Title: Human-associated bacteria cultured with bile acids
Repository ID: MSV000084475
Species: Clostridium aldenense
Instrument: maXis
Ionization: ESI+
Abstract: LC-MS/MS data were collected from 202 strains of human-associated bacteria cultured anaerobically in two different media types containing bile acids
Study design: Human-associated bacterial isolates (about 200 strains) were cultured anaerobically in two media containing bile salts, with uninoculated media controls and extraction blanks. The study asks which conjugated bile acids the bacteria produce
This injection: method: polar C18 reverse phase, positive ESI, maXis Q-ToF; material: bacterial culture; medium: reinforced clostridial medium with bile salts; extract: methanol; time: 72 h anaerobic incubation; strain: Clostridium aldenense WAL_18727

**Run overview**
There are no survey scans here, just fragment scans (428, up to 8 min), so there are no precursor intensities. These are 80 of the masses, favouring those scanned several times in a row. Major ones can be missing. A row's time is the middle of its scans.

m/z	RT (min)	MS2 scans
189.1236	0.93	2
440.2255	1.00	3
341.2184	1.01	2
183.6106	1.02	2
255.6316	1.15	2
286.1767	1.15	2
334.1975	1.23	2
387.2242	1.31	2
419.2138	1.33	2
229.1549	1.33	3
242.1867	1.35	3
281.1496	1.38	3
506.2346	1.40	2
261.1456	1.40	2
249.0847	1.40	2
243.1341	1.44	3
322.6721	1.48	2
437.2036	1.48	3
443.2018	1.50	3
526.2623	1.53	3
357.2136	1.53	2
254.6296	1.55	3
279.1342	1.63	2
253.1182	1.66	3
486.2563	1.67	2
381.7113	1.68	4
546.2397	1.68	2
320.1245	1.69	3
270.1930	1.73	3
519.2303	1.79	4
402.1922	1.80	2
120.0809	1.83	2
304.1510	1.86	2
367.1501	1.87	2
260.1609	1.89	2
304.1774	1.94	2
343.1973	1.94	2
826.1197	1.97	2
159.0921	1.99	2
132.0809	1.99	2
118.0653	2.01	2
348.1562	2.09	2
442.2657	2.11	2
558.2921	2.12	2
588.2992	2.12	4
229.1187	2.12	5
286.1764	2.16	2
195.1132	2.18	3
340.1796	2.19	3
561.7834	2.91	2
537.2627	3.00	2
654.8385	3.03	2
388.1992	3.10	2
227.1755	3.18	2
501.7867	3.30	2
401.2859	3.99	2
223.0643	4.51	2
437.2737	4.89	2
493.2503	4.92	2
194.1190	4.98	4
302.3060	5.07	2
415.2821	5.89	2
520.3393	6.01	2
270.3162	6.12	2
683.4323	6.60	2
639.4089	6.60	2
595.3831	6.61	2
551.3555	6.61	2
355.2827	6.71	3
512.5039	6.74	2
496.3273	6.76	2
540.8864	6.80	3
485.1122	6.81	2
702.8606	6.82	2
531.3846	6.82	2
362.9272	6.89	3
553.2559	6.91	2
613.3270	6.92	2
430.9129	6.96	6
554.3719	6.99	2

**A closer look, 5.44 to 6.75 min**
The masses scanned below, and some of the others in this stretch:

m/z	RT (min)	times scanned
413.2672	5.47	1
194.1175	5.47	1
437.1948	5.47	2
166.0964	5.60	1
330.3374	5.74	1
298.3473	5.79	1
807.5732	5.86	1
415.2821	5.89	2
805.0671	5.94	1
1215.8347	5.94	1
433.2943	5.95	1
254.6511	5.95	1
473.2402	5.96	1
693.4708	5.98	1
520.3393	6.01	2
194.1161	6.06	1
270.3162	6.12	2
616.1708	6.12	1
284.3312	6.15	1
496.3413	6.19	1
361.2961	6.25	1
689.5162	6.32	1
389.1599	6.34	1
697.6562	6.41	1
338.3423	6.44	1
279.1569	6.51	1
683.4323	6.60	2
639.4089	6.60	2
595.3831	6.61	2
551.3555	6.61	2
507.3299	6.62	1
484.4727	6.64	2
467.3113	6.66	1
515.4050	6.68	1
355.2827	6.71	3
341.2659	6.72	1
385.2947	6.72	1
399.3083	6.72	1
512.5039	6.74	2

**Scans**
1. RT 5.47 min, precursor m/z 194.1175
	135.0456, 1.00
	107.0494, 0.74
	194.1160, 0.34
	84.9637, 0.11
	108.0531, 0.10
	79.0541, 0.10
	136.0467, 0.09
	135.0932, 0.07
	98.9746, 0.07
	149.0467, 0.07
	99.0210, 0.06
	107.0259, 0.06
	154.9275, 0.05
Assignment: Ion formula C11H16NO2+; adduct and structure open. This scan alone may not settle the call. Much of the strong signal is not assigned to this ion.

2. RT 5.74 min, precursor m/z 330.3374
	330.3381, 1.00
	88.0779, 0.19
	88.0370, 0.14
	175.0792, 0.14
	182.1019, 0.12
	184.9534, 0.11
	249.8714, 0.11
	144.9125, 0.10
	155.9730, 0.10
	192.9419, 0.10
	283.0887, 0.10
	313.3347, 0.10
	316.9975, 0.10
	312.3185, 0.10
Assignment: Tentative composition C20H44NO2+. This scan alone may not settle the call. Much of the strong signal is not assigned to this ion.

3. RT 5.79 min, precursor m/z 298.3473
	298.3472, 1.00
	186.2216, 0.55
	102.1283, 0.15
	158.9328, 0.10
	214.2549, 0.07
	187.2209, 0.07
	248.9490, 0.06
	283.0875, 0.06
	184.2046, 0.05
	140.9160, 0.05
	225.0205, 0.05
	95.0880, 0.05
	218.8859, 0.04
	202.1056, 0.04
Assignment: Ion formula C20H44N+; adduct and structure open. This scan alone may not settle the call. (p = 0.96).
Peak assignments: 102.1283 = C6H16N+; 186.2216 = C12H28N+; 298.3472 = C20H44N+ precursor

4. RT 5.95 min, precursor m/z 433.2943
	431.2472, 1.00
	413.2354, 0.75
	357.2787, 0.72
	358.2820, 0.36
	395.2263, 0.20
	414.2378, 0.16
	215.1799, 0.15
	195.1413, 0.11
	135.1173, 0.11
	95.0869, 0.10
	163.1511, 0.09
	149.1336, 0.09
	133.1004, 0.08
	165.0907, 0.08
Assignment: Tentative composition C24H42NaO5+. This ion alone may not settle the call. Much of the strong signal is not assigned to this ion.

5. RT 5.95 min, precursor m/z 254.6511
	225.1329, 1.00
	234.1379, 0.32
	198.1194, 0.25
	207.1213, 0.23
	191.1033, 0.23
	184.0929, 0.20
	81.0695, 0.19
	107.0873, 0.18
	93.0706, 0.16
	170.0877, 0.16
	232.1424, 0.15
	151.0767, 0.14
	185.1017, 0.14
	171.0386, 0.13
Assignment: Formula: undetermined. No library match.

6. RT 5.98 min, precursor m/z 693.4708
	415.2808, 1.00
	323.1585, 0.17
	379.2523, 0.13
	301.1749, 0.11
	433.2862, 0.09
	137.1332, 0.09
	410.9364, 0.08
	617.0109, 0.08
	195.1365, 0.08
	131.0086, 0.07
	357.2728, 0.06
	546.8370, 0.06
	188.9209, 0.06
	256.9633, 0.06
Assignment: Tentative composition C41H66NaO7+. This ion alone may not settle the call. (p = 0.77).
Peak assignments: 137.1332 = C10H17+; 195.1365 = C10H20NaO2+; 415.2808 = C24H40NaO4+

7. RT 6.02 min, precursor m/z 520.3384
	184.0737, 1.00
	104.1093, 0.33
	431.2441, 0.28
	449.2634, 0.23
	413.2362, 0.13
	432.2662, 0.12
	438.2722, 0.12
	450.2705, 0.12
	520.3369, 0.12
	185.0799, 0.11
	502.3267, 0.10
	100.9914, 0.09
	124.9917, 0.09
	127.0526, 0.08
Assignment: Probably LPC 18:2, C26H50NO7P, as [M+H]+. (p = 0.74).
Peak assignments: 127.0526 = C3H12O3P+; 184.0737 = C5H15NO4P+; 431.2441 = C21H38NO6P+•; 432.2662 = C25H39NO3P+; 520.3369 = C26H51NO7P+ precursor

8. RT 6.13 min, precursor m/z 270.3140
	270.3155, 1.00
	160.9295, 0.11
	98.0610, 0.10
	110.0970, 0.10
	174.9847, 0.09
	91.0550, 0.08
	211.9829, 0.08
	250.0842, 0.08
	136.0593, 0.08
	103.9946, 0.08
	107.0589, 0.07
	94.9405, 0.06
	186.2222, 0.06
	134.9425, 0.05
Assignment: Ion formula C18H40N+; adduct and structure open. This scan alone may not settle the call.

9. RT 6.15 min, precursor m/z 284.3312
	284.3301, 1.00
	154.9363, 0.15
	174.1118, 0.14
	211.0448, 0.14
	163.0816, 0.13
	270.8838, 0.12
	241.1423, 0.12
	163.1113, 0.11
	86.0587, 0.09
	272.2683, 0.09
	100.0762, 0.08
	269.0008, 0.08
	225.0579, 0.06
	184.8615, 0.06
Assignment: Tentative composition C19H42N+. This scan alone may not settle the call.

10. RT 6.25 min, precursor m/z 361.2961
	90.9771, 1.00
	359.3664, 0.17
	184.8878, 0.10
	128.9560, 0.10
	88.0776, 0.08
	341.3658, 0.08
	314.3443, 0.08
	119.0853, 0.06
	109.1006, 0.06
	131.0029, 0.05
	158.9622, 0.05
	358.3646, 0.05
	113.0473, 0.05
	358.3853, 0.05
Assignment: Low-mass fragments fit 119.0853 C9H11+, 109.1006 C8H13+. Formula: undetermined. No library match.

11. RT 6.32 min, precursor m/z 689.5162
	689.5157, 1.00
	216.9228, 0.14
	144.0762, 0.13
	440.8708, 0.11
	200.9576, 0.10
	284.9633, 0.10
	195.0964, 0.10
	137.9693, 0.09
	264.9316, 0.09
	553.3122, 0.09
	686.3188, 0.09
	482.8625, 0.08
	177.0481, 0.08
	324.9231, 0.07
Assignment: Reads as inorganic or metal-containing ion. (p = 0.65)

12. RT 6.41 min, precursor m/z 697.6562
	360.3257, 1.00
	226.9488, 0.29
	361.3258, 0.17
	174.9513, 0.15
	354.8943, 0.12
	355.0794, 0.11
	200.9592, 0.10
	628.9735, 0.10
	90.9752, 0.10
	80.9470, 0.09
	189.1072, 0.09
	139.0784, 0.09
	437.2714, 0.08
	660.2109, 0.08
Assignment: Tentative composition C44H86N2NaO2+. This scan alone may not settle the call. Much of the strong signal is not assigned to this ion.

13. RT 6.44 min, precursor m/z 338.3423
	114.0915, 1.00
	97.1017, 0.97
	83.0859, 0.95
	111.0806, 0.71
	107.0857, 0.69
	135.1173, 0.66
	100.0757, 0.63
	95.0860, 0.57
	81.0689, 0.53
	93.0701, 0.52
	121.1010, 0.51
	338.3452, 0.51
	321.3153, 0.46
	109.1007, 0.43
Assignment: Tentative: FA 22:1 amide (C22H43NO, [M+H]+). Double-bond position and branching are not determined. (fatty acid amide).
Peak assignments: 83.0859 = C6H11+; 93.0701 = C7H9+; 95.0860 = C7H11+; 97.1017 = C7H13+; 100.0757 = C5H10NO+; 107.0857 = C8H11+; 109.1007 = C8H13+; 111.0806 = C7H11O+; 114.0915 = C6H12NO+; 121.1010 = C9H13+; 135.1173 = C10H15+; 321.3153 = C22H41O+ (NH3 lost); 338.3452 = C22H44NO+ precursor

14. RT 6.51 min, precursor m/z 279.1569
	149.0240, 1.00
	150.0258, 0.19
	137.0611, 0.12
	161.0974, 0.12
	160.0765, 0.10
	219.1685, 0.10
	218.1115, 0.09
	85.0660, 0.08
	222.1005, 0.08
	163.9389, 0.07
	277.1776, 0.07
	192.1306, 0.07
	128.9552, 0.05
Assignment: Tentative composition C14H24NaO4+.

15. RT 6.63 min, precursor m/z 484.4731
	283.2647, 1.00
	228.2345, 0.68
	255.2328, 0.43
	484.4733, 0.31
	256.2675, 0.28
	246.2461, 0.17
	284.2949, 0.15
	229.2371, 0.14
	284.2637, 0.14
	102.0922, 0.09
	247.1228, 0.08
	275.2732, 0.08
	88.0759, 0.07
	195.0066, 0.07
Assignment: Tentatively the lipid Cer 30:0;O2 (C30H61NO3, [M+H]+). This scan alone may not settle the call. (p = 0.54).
Peak assignments: 88.0759 = C4H10NO+; 102.0922 = C5H12NO+; 255.2328 = C16H31O2+; 283.2647 = C18H35O2+; 284.2949 = C18H38NO+; 484.4733 = C30H62NO3+ precursor

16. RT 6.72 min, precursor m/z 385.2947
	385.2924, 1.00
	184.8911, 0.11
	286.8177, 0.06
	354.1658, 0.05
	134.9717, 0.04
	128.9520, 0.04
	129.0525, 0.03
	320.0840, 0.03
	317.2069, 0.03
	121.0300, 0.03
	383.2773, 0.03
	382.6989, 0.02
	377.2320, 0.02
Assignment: Reads as siloxane background ion. This scan alone may not settle the call. (p = 0.81)

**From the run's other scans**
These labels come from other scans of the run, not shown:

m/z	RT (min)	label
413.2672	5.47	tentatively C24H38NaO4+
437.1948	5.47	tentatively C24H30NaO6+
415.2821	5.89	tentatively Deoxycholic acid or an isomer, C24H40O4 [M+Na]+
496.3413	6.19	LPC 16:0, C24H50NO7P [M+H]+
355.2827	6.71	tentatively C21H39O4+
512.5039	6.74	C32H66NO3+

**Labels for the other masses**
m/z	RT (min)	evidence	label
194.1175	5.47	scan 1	probably C11H16NO2+ (the spectrum may be mixed)
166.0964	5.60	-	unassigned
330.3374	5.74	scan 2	tentatively C20H44NO2+ (the spectrum may be mixed)
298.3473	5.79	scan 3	probably C20H44N+
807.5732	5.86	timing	probably [2M+Na]+ of the molecule that gives 415.2821 (tentatively Deoxycholic acid or an isomer)
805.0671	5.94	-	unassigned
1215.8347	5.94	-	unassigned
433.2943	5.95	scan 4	tentatively C24H42NaO5+ (the spectrum may be mixed)
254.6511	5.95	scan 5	unassigned
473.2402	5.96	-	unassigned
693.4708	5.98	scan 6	tentatively C41H66NaO7+
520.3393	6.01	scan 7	likely LPC 18:2, C26H50NO7P [M+H]+
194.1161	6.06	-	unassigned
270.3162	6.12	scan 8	probably C18H40N+
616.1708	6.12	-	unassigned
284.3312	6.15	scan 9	tentatively C19H42N+
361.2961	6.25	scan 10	unassigned
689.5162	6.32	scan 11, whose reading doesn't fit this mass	unassigned
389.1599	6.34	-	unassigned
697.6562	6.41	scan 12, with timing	probably [2M+Na]+ of the molecule that gives 338.3423 (tentatively FA 22:1 amide or an isomer), usually a lab contaminant
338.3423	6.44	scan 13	tentatively FA 22:1 amide or an isomer, C22H43NO [M+H]+, usually a lab contaminant
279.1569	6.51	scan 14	tentatively C14H24NaO4+
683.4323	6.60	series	probably an ethoxylated polymer, in a series with steps of C2H4O
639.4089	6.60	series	probably an ethoxylated polymer, in a series with steps of C2H4O
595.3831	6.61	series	probably an ethoxylated polymer, in a series with steps of C2H4O
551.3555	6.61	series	probably an ethoxylated polymer, in a series with steps of C2H4O
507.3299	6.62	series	probably an ethoxylated polymer, in a series with steps of C2H4O
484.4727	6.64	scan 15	tentatively Cer 30:0;O2, C30H61NO3 [M+H]+
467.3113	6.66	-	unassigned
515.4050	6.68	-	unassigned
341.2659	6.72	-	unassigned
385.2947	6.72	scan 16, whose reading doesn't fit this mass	unassigned
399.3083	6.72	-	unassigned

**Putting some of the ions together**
- At 5.89 min, 2 masses probably come from one molecule, tentatively Deoxycholic acid or an isomer (C24H40O4): 415.2821 [M+Na]+ and 807.5732 [2M+Na]+.
- At 6.44 min, 2 masses probably come from one molecule, tentatively FA 22:1 amide or an isomer (C22H43NO), usually a lab contaminant: 338.3423 [M+H]+ and 697.6562 [2M+Na]+.